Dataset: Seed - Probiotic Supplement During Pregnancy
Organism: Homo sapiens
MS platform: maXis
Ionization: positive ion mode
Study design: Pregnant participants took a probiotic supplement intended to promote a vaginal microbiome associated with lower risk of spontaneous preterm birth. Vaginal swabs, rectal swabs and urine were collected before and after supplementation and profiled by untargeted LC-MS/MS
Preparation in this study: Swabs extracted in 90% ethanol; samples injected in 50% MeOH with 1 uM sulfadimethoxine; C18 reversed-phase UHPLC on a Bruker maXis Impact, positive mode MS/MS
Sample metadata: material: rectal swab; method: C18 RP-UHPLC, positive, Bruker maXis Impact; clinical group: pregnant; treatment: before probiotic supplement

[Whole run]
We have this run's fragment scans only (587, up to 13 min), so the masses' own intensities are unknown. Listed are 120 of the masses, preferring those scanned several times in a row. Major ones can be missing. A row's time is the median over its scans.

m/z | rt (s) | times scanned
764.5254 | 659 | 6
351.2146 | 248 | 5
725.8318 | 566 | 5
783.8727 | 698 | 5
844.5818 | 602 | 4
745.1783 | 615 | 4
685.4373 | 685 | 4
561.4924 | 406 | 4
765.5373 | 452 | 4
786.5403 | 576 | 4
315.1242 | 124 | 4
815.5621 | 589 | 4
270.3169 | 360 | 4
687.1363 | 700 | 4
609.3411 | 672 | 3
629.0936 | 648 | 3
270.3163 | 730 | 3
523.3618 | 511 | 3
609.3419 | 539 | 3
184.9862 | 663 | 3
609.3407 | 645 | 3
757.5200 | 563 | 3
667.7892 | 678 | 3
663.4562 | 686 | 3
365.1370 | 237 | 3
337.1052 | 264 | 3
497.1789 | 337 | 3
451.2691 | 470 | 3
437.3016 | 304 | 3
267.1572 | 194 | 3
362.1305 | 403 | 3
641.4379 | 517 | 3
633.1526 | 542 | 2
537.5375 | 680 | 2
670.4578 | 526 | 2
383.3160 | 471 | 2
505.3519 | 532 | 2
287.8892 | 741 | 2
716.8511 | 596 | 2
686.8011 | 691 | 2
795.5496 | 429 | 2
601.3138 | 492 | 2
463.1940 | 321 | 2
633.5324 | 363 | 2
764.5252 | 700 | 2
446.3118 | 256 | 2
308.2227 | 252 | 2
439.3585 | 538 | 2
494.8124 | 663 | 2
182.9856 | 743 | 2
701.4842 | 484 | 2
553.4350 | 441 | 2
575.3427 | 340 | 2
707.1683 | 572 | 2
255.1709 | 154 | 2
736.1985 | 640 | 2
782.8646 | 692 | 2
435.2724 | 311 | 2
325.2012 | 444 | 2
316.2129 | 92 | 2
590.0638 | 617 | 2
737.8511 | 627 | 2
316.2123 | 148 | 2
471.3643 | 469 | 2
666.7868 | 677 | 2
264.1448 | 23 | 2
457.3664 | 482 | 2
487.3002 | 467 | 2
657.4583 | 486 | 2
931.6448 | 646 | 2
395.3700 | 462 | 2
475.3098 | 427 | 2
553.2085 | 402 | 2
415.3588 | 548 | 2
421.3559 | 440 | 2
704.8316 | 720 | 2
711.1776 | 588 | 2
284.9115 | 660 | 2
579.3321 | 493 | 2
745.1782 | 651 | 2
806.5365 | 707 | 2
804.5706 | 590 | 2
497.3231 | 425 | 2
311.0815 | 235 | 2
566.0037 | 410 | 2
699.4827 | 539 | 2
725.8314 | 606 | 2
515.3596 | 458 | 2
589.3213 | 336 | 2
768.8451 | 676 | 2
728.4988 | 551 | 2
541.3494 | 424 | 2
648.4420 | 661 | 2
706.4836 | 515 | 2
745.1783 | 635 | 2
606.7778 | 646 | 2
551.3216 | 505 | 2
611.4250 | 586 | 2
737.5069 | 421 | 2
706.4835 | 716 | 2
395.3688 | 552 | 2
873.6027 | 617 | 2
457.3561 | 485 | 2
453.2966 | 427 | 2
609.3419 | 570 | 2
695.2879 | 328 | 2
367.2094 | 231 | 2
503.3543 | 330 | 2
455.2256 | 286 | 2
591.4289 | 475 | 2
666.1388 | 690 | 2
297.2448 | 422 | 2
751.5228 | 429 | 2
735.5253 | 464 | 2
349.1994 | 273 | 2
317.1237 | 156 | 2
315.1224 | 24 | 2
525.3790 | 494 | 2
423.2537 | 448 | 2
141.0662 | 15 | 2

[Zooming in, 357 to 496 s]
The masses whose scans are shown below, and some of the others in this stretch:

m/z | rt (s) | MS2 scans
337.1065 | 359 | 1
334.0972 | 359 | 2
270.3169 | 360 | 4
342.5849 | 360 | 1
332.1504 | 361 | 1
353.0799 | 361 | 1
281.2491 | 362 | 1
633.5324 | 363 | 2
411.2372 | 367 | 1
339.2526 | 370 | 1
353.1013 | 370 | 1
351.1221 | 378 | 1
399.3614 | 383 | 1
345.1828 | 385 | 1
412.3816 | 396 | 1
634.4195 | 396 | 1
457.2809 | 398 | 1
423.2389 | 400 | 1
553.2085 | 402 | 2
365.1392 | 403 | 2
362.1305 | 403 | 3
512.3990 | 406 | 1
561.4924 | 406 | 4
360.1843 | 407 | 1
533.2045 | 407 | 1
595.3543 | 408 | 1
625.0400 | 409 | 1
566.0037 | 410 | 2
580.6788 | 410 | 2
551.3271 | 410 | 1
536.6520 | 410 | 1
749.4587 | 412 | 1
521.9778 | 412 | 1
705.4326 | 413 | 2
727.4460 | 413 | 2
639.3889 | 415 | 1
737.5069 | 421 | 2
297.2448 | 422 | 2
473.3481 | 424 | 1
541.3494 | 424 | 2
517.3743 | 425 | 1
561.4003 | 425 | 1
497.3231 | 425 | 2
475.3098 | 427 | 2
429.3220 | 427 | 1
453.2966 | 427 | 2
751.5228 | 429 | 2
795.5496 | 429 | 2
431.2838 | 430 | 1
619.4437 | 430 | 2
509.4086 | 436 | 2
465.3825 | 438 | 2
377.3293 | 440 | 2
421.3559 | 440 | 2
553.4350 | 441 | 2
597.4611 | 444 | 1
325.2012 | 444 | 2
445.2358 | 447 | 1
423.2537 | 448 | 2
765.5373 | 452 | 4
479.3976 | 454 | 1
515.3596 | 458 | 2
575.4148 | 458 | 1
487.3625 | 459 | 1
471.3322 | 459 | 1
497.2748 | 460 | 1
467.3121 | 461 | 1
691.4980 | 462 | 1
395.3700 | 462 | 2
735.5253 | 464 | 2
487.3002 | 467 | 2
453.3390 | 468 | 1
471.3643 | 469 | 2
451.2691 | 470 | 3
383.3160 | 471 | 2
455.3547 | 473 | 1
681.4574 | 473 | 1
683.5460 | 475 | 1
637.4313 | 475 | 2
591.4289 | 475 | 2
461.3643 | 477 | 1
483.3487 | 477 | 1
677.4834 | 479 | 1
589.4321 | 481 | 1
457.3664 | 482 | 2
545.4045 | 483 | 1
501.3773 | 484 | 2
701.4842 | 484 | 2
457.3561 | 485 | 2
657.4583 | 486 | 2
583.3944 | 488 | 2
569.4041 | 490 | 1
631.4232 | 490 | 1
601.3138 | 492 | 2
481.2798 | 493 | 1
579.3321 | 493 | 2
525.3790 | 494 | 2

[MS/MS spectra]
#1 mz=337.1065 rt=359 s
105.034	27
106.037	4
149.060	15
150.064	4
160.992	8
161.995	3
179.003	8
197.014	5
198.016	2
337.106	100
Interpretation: [M+Na]+ of C18H18O5, probably Diethylene glycol dibenzoate, O=C(OCCOCCOC(=O)c1ccccc1)c1ccccc1.
Fragment ions: 105.034: C7H5O+ benzoyl; 149.060: C9H9O2+ (piece *CCOC(=O)c1ccccc1); 337.106: C18H18NaO5+ precursor
Possible structures for C18H18O5 [M+Na]+ (probability): Diethylene glycol dibenzoate, O=C(OCCOCCOC(=O)c1ccccc1)c1ccccc1, p=0.86; something else, p=0.14

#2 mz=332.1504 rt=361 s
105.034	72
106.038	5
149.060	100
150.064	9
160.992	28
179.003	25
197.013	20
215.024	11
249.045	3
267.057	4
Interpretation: Comes out with scan 1, and together they fit one molecule, C18H18O5, as [M+Na]+ there and [M+NH4]+ here. [M+NH4]+ of C18H18O5, probably Diethylene glycol dibenzoate, O=C(OCCOCCOC(=O)c1ccccc1)c1ccccc1.
Fragment ions: 105.034: C7H5O+ benzoyl; 149.060: C9H9O2+ (piece *CCOC(=O)c1ccccc1)
Possible structures for C18H18O5 [M+NH4]+ (probability): Diethylene glycol dibenzoate, O=C(OCCOCCOC(=O)c1ccccc1)c1ccccc1, p=0.88; something else, p=0.12

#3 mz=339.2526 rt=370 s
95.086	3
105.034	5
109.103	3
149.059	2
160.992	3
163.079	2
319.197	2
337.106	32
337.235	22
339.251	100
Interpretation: Composition C18H36NaO4+; not identified further. This ion alone may not settle the call.

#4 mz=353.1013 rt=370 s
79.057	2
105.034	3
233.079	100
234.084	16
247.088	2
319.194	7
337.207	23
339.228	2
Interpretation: C18H18NaO6+; most likely C18H18O6 as [M+Na]+. No structure assigned.
Possible structures for C18H18O6 [M+Na]+ (probability): 4-(2-hydroxybenzoyl)oxybutyl 2-hydroxybenzoate, O=C(OCCCCOC(=O)c1ccccc1O)c1ccccc1O (in silico), p=0.07; 3-(2-hydroxybenzoyl)oxybutyl 2-hydroxybenzoate, CC(CCOC(=O)c1ccccc1O)OC(=O)c1ccccc1O, p=0.05; something else, p=0.88

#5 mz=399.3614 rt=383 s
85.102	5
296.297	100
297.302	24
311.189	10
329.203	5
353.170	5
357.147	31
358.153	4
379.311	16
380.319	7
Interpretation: [M+H]+ of C23H46N2O3; probably pendecamaine, CCCCCCCCCCCCCCCC(=O)NCCC[N+](C)(C)CC(=O)[O-] or a near isomer.
Fragment ions: 85.102: C6H13+; 296.297: C19H38NO+ loss of C4H9NO2

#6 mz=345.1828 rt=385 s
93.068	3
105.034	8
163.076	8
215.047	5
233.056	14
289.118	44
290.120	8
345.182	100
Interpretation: C15H31NaO5P+; most likely C15H31O5P as [M+Na]+. No structure assigned. Class: Organic phosphonic acids and derivatives.
Fragment ions: 105.034: C7H5O+; 163.076: C10H11O2+; 215.047: C7H13NaO4P+ loss of C8H18O; 233.056: C7H15NaO5P+ loss of C8H16; 289.118: C11H23NaO5P+ loss of C4H8; 345.182: C15H31NaO5P+ precursor
Possible structures for C15H31O5P [M+Na]+ (probability): butyl 3-dibutoxyphosphorylpropanoate, CCCCOC(=O)CCP(=O)(OCCCC)OCCCC, p=0.46; butyl 2-dibutoxyphosphorylpropanoate, CCCCOC(=O)C(C)P(=O)(OCCCC)OCCCC, p=0.07; something else, p=0.47

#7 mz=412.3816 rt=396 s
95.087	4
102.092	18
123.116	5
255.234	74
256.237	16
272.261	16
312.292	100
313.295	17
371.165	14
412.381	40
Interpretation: C25H50NO3+; most likely C25H49NO3 as [M+H]+. No structure assigned. This scan alone may not settle the call.
Fragment ions: 95.087: C7H11+; 102.092: C5H12NO+; 123.116: C9H15+; 255.234: C16H31O2+ loss of C9H19NO; 272.261: C16H34NO2+ loss of C9H16O; 312.292: C19H38NO2+ loss of C6H12O; 412.381: C25H50NO3+ precursor
Possible structures for C25H49NO3 [M+H]+ (probability): CCCCCCCCCCCCCC(=O)OCCN1C(C)(C)CC(O)CC1(C)C (in silico), p=0.16; something else, p=0.84

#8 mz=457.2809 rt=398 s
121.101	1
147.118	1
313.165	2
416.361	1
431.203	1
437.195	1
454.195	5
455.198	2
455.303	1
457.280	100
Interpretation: Ion formula probably C22H42NaO8+. This scan alone may not settle the call.

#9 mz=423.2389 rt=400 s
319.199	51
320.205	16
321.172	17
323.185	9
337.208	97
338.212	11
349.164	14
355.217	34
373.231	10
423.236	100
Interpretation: Unassigned.

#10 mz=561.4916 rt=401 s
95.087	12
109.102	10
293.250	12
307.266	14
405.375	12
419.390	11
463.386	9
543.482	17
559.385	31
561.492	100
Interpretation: Composition C36H65O4+; not identified further.
Fragment ions: 95.087: C7H11+; 109.102: C8H13+; 293.250: C19H33O2+; 307.266: C20H35O2+; 405.375: C27H49O2+ loss of C9H16O2; 419.390: C28H51O2+ loss of C8H14O2; 543.482: C36H63O3+ loss of H2O; 561.492: C36H65O4+ precursor

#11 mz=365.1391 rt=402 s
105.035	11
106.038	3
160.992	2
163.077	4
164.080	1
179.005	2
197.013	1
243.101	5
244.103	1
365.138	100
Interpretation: Tentatively Di(propylene glycol) dibenzoate, CC(COCC(C)OC(=O)c1ccccc1)OC(=O)c1ccccc1 (C20H22O5, [M+Na]+).
Fragment ions: 105.035: C7H5O+; 163.077: C10H11O2+; 365.138: C20H22NaO5+ precursor
Possible structures for C20H22O5 [M+Na]+ (probability): Di(propylene glycol) dibenzoate, CC(COCC(C)OC(=O)c1ccccc1)OC(=O)c1ccccc1, p=0.55; 2-(2-benzoyloxypropoxy)propyl benzoate, CC(COC(=O)c1ccccc1)OCC(C)OC(=O)c1ccccc1, p=0.16; 2-(1-benzoyloxypropan-2-yloxy)propyl benzoate, CC(COC(=O)c1ccccc1)OC(C)COC(=O)c1ccccc1, p=0.07; something else, p=0.22

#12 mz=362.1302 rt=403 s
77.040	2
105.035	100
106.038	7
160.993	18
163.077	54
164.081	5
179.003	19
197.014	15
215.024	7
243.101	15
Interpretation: Unknown.

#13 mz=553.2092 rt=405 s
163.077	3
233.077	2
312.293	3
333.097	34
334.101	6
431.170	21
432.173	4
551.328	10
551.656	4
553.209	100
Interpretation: Ion formula probably C28H34NaO10+. This scan alone may not settle the call.
Fragment ions: 163.077: C10H11O2+; 233.077: C11H14NaO4+; 553.209: C28H34NaO10+ precursor
Possible structures for C28H34O10 [M+Na]+ (probability): bis[2-(2-benzoyloxyethoxy)ethyl] hexanedioate, O=C(CCCCC(=O)OCCOCCOC(=O)c1ccccc1)OCCOCCOC(=O)c1ccccc1, p=0.34; something else, p=0.66

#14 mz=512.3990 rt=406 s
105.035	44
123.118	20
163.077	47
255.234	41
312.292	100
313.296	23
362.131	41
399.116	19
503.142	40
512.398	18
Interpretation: Ion formula probably C29H54NO6+. This scan alone may not settle the call.
Fragment ions: 105.035: C7H5O+; 123.118: C9H15+; 163.077: C10H11O2+; 255.234: C16H31O2+; 312.292: C19H38NO2+; 512.398: C29H54NO6+ precursor

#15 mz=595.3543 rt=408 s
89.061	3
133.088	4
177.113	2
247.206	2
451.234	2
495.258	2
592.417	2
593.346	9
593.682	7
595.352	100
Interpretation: Low-mass fragments fit 89.061 C4H9O2+. Possible markers: 89.061 (polyethylene glycol unit).

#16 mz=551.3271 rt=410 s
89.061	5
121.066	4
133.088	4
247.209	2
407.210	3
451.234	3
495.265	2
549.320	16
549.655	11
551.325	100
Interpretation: Losses from the precursor: C4H8 to 495.265. Low-mass fragments fit 89.061 C4H9O2+. Possible markers: 89.061 (polyethylene glycol unit).

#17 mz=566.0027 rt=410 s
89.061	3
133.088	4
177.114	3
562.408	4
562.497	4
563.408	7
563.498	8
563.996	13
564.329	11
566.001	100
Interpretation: Low-mass fragments fit 89.061 C4H9O2+. Possible markers: 89.061 (polyethylene glycol unit).

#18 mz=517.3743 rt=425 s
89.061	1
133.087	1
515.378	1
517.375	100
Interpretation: [M+Na]+ of C26H54O8; a weak lead is Dodecylheptaglycol, CCCCCCCCCCCCOCCOCCOCCOCCOCCOCCOCCO or something close to it. This scan alone may not settle the call.
Fragment ions: 89.061: C4H9O2+; 133.087: C6H13O3+; 517.375: C26H54NaO8+ precursor

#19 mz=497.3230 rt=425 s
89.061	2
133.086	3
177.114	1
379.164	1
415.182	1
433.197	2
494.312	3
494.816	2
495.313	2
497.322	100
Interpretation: Low-mass fragments fit 89.061 C4H9O2+. Possible markers: 89.061 (polyethylene glycol unit).

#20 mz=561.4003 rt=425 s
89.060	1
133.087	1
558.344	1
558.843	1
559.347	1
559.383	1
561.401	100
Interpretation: Ion formula probably C28H58NaO9+. This scan alone may not settle the call.

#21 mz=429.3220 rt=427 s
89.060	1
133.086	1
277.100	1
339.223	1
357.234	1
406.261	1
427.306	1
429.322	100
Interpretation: [M+Na]+ of C22H46O6; a weak lead is Laureth-5, CCCCCCCCCCCCOCCOCCOCCOCCOCCO or something close to it.

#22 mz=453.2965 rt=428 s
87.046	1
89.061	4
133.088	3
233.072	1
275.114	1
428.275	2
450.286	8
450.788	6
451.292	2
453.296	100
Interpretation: Low-mass fragments fit 89.061 C4H9O2+. Possible markers: 89.061 (polyethylene glycol unit).

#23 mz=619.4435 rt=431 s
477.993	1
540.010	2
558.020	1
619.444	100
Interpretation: Ion formula probably C31H64NaO10+. This ion alone may not settle the call.

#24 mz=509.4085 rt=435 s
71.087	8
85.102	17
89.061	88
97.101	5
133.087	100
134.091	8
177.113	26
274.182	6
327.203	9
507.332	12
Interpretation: C27H57O8+; most likely C27H56O8 as [M+H]+. No structure assigned. This scan alone may not settle the call.
Fragment ions: 71.087: C5H11+; 85.102: C6H13+; 97.101: C7H13+; 327.203: C14H31O8+ loss of C13H26
Possible structures for C27H56O8 [M+H]+ (probability): CCCCCCCCCCCCCOCCOCCOCCOCCOCCOCCOCCO, p=0.14; CCCCCCCCCCCC(C)OCCOCCOCCOCCOCCOCCOCCO (in silico), p=0.06; CC(C)CCCCCCCCCCOCCOCCOCCOCCOCCOCCOCCO, p=0.03; something else, p=0.77

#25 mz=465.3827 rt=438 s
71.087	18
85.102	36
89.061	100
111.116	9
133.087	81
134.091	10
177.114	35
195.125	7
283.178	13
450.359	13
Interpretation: [M+H]+ of C25H52O7; a weak lead is CCCCCCCCCCCCCOCCOCCOCCOCCOCCOCCO or something close to it.
Fragment ions: 71.087: C5H11+; 85.102: C6H13+; 111.116: C8H15+; 195.125: C8H19O5+; 283.178: C12H27O7+ loss of C13H26
Possible structures for C25H52O7 [M+H]+ (probability): CCCCCCCCCCCCCOCCOCCOCCOCCOCCOCCO, p=0.42; CC(C)CCCCCCCCCCOCCOCCOCCOCCOCCOCCO, p=0.05; something else, p=0.53

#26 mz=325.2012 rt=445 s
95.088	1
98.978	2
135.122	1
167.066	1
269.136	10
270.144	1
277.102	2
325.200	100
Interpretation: C16H30NaO5+; most likely C16H30O5 as [M+Na]+. No structure assigned. This ion alone may not settle the call.
Fragment ions: 269.136: C12H22NaO5+ loss of C4H8; 325.200: C16H30NaO5+ precursor

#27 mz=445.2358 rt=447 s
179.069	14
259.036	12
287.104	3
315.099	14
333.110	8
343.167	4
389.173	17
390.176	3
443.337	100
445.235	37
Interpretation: Ion formula probably C20H39NaO7P+. This scan alone may not settle the call.

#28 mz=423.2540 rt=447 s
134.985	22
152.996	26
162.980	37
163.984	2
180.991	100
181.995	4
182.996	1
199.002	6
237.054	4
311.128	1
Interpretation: Tentatively dibutyl 2-dibutoxyphosphorylbutanedioate, CCCCOC(=O)CC(C(=O)OCCCC)P(=O)(OCCCC)OCCCC (C20H39O7P, [M+H]+). Class: Organic phosphonic acids and derivatives.
Fragment ions: 134.985: C3H4O4P+; 152.996: C3H6O5P+; 162.980: C4H4O5P+; 180.991: C4H6O6P+; 237.054: C8H14O6P+ loss of C12H26O
Possible structures for C20H39O7P [M+H]+ (probability): dibutyl 2-dibutoxyphosphorylbutanedioate, CCCCOC(=O)CC(C(=O)OCCCC)P(=O)(OCCCC)OCCCC, p=0.64; something else, p=0.36

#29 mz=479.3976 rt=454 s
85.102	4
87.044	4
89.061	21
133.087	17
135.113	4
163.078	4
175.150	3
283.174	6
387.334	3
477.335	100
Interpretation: Ion formula probably C26H55O7+. Some main peaks are unassigned, so the spectrum may be mixed.

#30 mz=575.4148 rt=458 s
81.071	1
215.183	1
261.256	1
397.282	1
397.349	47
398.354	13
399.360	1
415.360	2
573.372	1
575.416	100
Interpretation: C29H60NaO9+; most likely C29H60O9 as [M+Na]+. No structure assigned. This ion alone may not settle the call.

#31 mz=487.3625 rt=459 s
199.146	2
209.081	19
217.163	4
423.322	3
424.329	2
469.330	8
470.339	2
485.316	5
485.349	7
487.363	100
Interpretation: Losses from the precursor: NH3 to 470.339. Ranked ion formulas (unconfirmed): C28H47N4O3+, score 0.30.

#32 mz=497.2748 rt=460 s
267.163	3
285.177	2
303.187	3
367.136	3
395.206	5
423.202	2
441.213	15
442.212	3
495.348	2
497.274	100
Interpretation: C28H43NaO4P+; most likely C28H43O4P as [M+Na]+. No structure assigned. Class: Organic phosphoric acids and derivatives. This ion alone may not settle the call.
Fragment ions: 423.202: C24H33NaO3P+ loss of C4H10O; 441.213: C24H35NaO4P+ loss of C4H8

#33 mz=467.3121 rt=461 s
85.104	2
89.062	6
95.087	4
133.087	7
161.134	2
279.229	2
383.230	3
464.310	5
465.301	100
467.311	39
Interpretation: Low-mass fragments fit 89.062 C4H9O2+. Ranked ion formulas (unconfirmed): C25H43N2O6+, score 0.16.

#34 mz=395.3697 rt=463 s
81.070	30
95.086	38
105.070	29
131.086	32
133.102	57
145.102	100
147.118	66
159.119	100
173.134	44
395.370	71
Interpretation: Ion formula probably C29H47+.
Fragment ions: 81.070: C6H9+; 95.086: C7H11+; 105.070: C8H9+; 131.086: C10H11+; 133.102: C10H13+; 145.102: C11H13+; 147.118: C11H15+; 159.119: C12H15+; 173.134: C13H17+; 395.370: C29H47+ precursor
Possible structures (probability): Ikshusterol, CCC(CCC(C)C1CCC2C3C(O)C=C4CC(O)CCC4(C)C3CCC12C)C(C)C as [M+H-2H2O]+, p=0.19; Stigmast-4-ene-3,6-diol, CCC(CCC(C)C1CCC2C3CC(O)C4=CC(O)CCC4(C)C3CCC12C)C(C)C as [M+H-2H2O]+, p=0.04; CCC(CCC(C)C1CCC2C3C=CC4=CC=CCC4(C)C3CCC12C)C(C)C as [M+H]+, p=0.04; something else, p=0.73

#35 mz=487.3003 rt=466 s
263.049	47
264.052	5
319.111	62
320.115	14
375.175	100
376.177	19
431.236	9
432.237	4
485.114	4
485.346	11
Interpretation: Tentatively CC(C)(C)c1cc2c(c(C(C)(C)C)c1)OP(=O)(O)Oc1c(cc(C(C)(C)C)cc1C(C)(C)C)C2 (C29H43O4P, [M+H]+).
Fragment ions: 319.111: C17H20O4P+ loss of C12H24; 375.175: C21H28O4P+ loss of C8H16; 431.236: C25H36O4P+ loss of C4H8
Possible structures for C29H43O4P [M+H]+ (probability): CC(C)(C)c1cc2c(c(C(C)(C)C)c1)OP(=O)(O)Oc1c(cc(C(C)(C)C)cc1C(C)(C)C)C2, p=0.58; something else, p=0.42

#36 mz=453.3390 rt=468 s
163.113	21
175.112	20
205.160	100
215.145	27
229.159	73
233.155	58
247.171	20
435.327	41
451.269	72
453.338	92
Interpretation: Composition C30H45O3+; not identified further. This scan alone may not settle the call.
Fragment ions: 163.113: C11H15O+; 175.112: C12H15O+; 205.160: C14H21O+; 215.145: C15H19O+; 229.159: C16H21O+; 233.155: C15H21O2+; 247.171: C16H23O2+; 435.327: C30H43O2+ loss of H2O; 453.338: C30H45O3+ precursor

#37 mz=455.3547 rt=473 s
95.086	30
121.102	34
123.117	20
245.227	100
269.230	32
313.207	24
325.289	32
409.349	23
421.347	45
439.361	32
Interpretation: Ion formula probably C30H47O3+. This scan alone may not settle the call.
Fragment ions: 95.086: C7H11+; 121.102: C9H13+; 123.117: C9H15+; 245.227: C18H29+; 269.230: C20H29+ loss of C10H18O3; 325.289: C24H37+ loss of C6H10O3; 409.349: C29H45O+ loss of CH2O2

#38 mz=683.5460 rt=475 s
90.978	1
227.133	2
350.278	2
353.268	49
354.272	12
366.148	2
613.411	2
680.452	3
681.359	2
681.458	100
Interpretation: Composition C38H76NaO8+; not identified further. This scan alone may not settle the call.

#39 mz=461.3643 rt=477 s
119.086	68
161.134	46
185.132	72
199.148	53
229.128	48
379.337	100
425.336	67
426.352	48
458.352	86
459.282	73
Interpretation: Ion formula probably C29H49O4+.
Fragment ions: 119.086: C9H11+; 161.134: C12H17+; 185.132: C14H17+; 199.148: C15H19+; 379.337: C28H43+

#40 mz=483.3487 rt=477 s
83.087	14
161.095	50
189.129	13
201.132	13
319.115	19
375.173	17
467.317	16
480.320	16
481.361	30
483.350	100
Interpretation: Ion formula probably C29H48NaO4+. This ion alone may not settle the call.

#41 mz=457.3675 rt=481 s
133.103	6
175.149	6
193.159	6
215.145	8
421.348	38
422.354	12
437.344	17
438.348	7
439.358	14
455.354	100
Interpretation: Ion formula probably C30H49O3+. This scan alone may not settle the call.

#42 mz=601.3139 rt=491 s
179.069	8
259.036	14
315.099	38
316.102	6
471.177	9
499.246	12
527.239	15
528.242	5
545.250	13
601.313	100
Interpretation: C28H51NaO10P+; most likely C28H51O10P as [M+Na]+. No structure assigned. This scan alone may not settle the call.
Fragment ions: 471.177: C20H33NaO9P+ loss of C8H18O; 527.239: C24H41NaO9P+ loss of C4H10O; 545.250: C24H43NaO10P+ loss of C4H8; 601.313: C28H51NaO10P+ precursor

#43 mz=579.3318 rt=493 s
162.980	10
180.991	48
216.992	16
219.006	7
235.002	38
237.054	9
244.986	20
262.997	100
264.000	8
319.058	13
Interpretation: Elutes with scan 42, and together they fit one molecule, C28H51O10P, as [M+Na]+ there and [M+H]+ here. That would make the ion C28H52O10P+.

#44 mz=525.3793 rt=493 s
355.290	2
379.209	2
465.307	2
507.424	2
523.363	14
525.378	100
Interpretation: Ion formula probably C30H53O7+.

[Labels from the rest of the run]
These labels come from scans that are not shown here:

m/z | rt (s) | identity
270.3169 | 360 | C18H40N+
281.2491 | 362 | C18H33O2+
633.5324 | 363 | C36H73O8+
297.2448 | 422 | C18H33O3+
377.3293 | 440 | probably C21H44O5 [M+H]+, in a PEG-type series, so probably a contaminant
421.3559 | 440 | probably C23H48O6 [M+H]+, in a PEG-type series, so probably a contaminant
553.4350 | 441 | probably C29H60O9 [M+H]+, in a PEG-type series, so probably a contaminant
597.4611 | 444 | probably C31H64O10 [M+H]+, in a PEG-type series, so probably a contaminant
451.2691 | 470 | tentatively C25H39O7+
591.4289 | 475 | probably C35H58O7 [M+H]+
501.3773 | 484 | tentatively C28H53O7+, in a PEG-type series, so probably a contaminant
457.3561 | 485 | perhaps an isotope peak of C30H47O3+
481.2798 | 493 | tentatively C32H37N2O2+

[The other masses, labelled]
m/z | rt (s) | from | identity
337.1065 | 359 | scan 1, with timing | probably [M+Na]+ of the molecule that gives 332.1504 (likely Diethylene glycol dibenzoate), usually a lab contaminant
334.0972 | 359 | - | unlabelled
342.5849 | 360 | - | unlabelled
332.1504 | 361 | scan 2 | likely Diethylene glycol dibenzoate, C18H18O5 [M+NH4]+, usually a lab contaminant
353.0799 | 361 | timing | probably [M+K]+ of the molecule that gives 332.1504 (likely Diethylene glycol dibenzoate), usually a lab contaminant
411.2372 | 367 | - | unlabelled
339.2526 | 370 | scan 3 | probably C18H36NaO4+
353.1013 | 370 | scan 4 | probably C18H18O6 [M+Na]+
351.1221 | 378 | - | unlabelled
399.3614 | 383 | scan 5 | likely pendecamaine or an isomer, C23H46N2O3 [M+H]+, usually a lab contaminant
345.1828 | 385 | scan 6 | probably C15H31O5P [M+Na]+
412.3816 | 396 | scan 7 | probably C25H49NO3 [M+H]+
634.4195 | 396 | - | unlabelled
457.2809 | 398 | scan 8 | tentatively C22H42NaO8+
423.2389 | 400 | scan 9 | unlabelled
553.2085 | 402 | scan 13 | tentatively C28H34NaO10+
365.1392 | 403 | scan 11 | tentatively Di(propylene glycol) dibenzoate, C20H22O5 [M+Na]+, usually a lab contaminant
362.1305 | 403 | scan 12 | unlabelled
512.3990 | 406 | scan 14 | tentatively C29H54NO6+
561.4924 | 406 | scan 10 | C36H65O4+
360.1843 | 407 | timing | probably [M+NH4]+ of the molecule that gives 365.1392 (tentatively Di(propylene glycol) dibenzoate), usually a lab contaminant
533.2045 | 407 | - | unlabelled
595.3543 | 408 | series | probably a PEG-type polymer or detergent, in a series 44.026 Da apart in neutral mass
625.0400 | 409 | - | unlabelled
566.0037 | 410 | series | probably a PEG-type polymer or detergent, in a series 44.026 Da apart in neutral mass
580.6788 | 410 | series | probably a PEG-type polymer or detergent, in a series 44.026 Da apart in neutral mass
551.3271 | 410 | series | probably a PEG-type polymer or detergent, in a series 44.026 Da apart in neutral mass
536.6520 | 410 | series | probably a PEG-type polymer or detergent, in a series 44.026 Da apart in neutral mass
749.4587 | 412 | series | probably a PEG-type polymer or detergent, in a series 44.026 Da apart in neutral mass
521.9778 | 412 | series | probably a PEG-type polymer or detergent, in a series 44.026 Da apart in neutral mass
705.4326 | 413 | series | probably a PEG-type polymer or detergent, in a series 44.026 Da apart in neutral mass
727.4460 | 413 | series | probably a PEG-type polymer or detergent, in a series 44.026 Da apart in neutral mass
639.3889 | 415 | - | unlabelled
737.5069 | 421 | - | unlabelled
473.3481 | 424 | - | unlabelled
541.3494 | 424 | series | probably a PEG-type polymer or detergent, in a series 44.026 Da apart in neutral mass
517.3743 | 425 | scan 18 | tentatively Dodecylheptaglycol or an isomer, C26H54O8 [M+Na]+, usually a lab contaminant
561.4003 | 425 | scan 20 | tentatively C28H58NaO9+
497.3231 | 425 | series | probably a PEG-type polymer or detergent, in a series 44.026 Da apart in neutral mass
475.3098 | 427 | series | probably a PEG-type polymer or detergent, in a series 44.026 Da apart in neutral mass
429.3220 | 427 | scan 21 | tentatively Laureth-5 or an isomer, C22H46O6 [M+Na]+, usually a lab contaminant
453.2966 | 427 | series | probably a PEG-type polymer or detergent, in a series 44.026 Da apart in neutral mass
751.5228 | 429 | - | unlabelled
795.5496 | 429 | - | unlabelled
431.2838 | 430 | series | probably a PEG-type polymer or detergent, in a series 44.026 Da apart in neutral mass
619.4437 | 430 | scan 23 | tentatively C31H64NaO10+
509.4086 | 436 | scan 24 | probably C27H56O8 [M+H]+, in a PEG-type series, so probably a contaminant
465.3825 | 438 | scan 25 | tentatively CCCCCCCCCCCCCOCCOCCOCCOCCOCCOCCO or an isomer, C25H52O7 [M+H]+, usually a lab contaminant
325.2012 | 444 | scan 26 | probably C16H30O5 [M+Na]+
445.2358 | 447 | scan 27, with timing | probably [M+Na]+ of the molecule that gives 423.2537 (tentatively dibutyl 2-dibutoxyphosphorylbutanedioate), usually a lab contaminant
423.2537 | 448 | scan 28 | tentatively dibutyl 2-dibutoxyphosphorylbutanedioate, C20H39O7P [M+H]+, usually a lab contaminant
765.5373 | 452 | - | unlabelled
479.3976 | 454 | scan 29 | tentatively C26H55O7+ (the spectrum may be mixed)
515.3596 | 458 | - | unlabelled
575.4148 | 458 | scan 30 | probably C29H60O9 [M+Na]+
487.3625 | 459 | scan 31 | unlabelled
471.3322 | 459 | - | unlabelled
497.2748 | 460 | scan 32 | probably C28H43O4P [M+Na]+
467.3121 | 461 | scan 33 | unlabelled
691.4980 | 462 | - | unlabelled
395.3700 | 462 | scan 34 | tentatively C29H47+
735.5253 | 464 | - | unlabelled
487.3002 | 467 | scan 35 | tentatively CC(C)(C)c1cc2c(c(C(C)(C)C)c1)OP(=O)(O)Oc1c(cc(C(C)(C)C)cc1C(C)(C)C)C2, C29H43O4P [M+H]+, usually a lab contaminant
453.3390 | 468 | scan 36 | probably C30H45O3+
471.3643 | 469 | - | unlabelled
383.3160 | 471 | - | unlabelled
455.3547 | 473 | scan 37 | tentatively C30H47O3+
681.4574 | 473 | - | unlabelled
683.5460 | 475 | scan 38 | probably C38H76NaO8+
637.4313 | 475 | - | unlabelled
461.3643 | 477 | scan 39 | tentatively C29H49O4+
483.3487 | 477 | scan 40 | tentatively C29H48NaO4+
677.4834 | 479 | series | probably a PEG-type polymer or detergent, in a series 44.026 Da apart in neutral mass
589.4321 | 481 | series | probably a PEG-type polymer or detergent, in a series 44.026 Da apart in neutral mass
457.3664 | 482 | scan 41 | tentatively C30H49O3+
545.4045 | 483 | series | probably a PEG-type polymer or detergent, in a series 44.026 Da apart in neutral mass
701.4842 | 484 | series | probably a PEG-type polymer or detergent, in a series 44.026 Da apart in neutral mass
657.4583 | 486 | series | probably a PEG-type polymer or detergent, in a series 44.026 Da apart in neutral mass
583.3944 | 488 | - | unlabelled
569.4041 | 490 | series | probably a PEG-type polymer or detergent, in a series 44.026 Da apart in neutral mass
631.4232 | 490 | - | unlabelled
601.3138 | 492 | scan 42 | probably C28H51O10P [M+Na]+
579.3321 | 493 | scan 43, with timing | probably [M+H]+ of the molecule that gives 601.3138 (C28H51O10P)
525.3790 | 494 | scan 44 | tentatively C30H53O7+, in a PEG-type series, so probably a contaminant

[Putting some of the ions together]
- At 361 s, 3 masses probably come from one molecule, likely Diethylene glycol dibenzoate (C18H18O5), usually a lab contaminant: 332.1504 [M+NH4]+, 337.1065 [M+Na]+ and 353.0799 [M+K]+.
- At 403 s, 2 masses probably come from one molecule, tentatively Di(propylene glycol) dibenzoate (C20H22O5), usually a lab contaminant: 365.1392 [M+Na]+ and 360.1843 [M+NH4]+.
- At 448 s, 2 masses probably come from one molecule, tentatively dibutyl 2-dibutoxyphosphorylbutanedioate (C20H39O7P), usually a lab contaminant: 423.2537 [M+H]+ and 445.2358 [M+Na]+.
- At 492 s, 2 masses probably come from one molecule, C28H51O10P: 601.3138 [M+Na]+ and 579.3321 [M+H]+.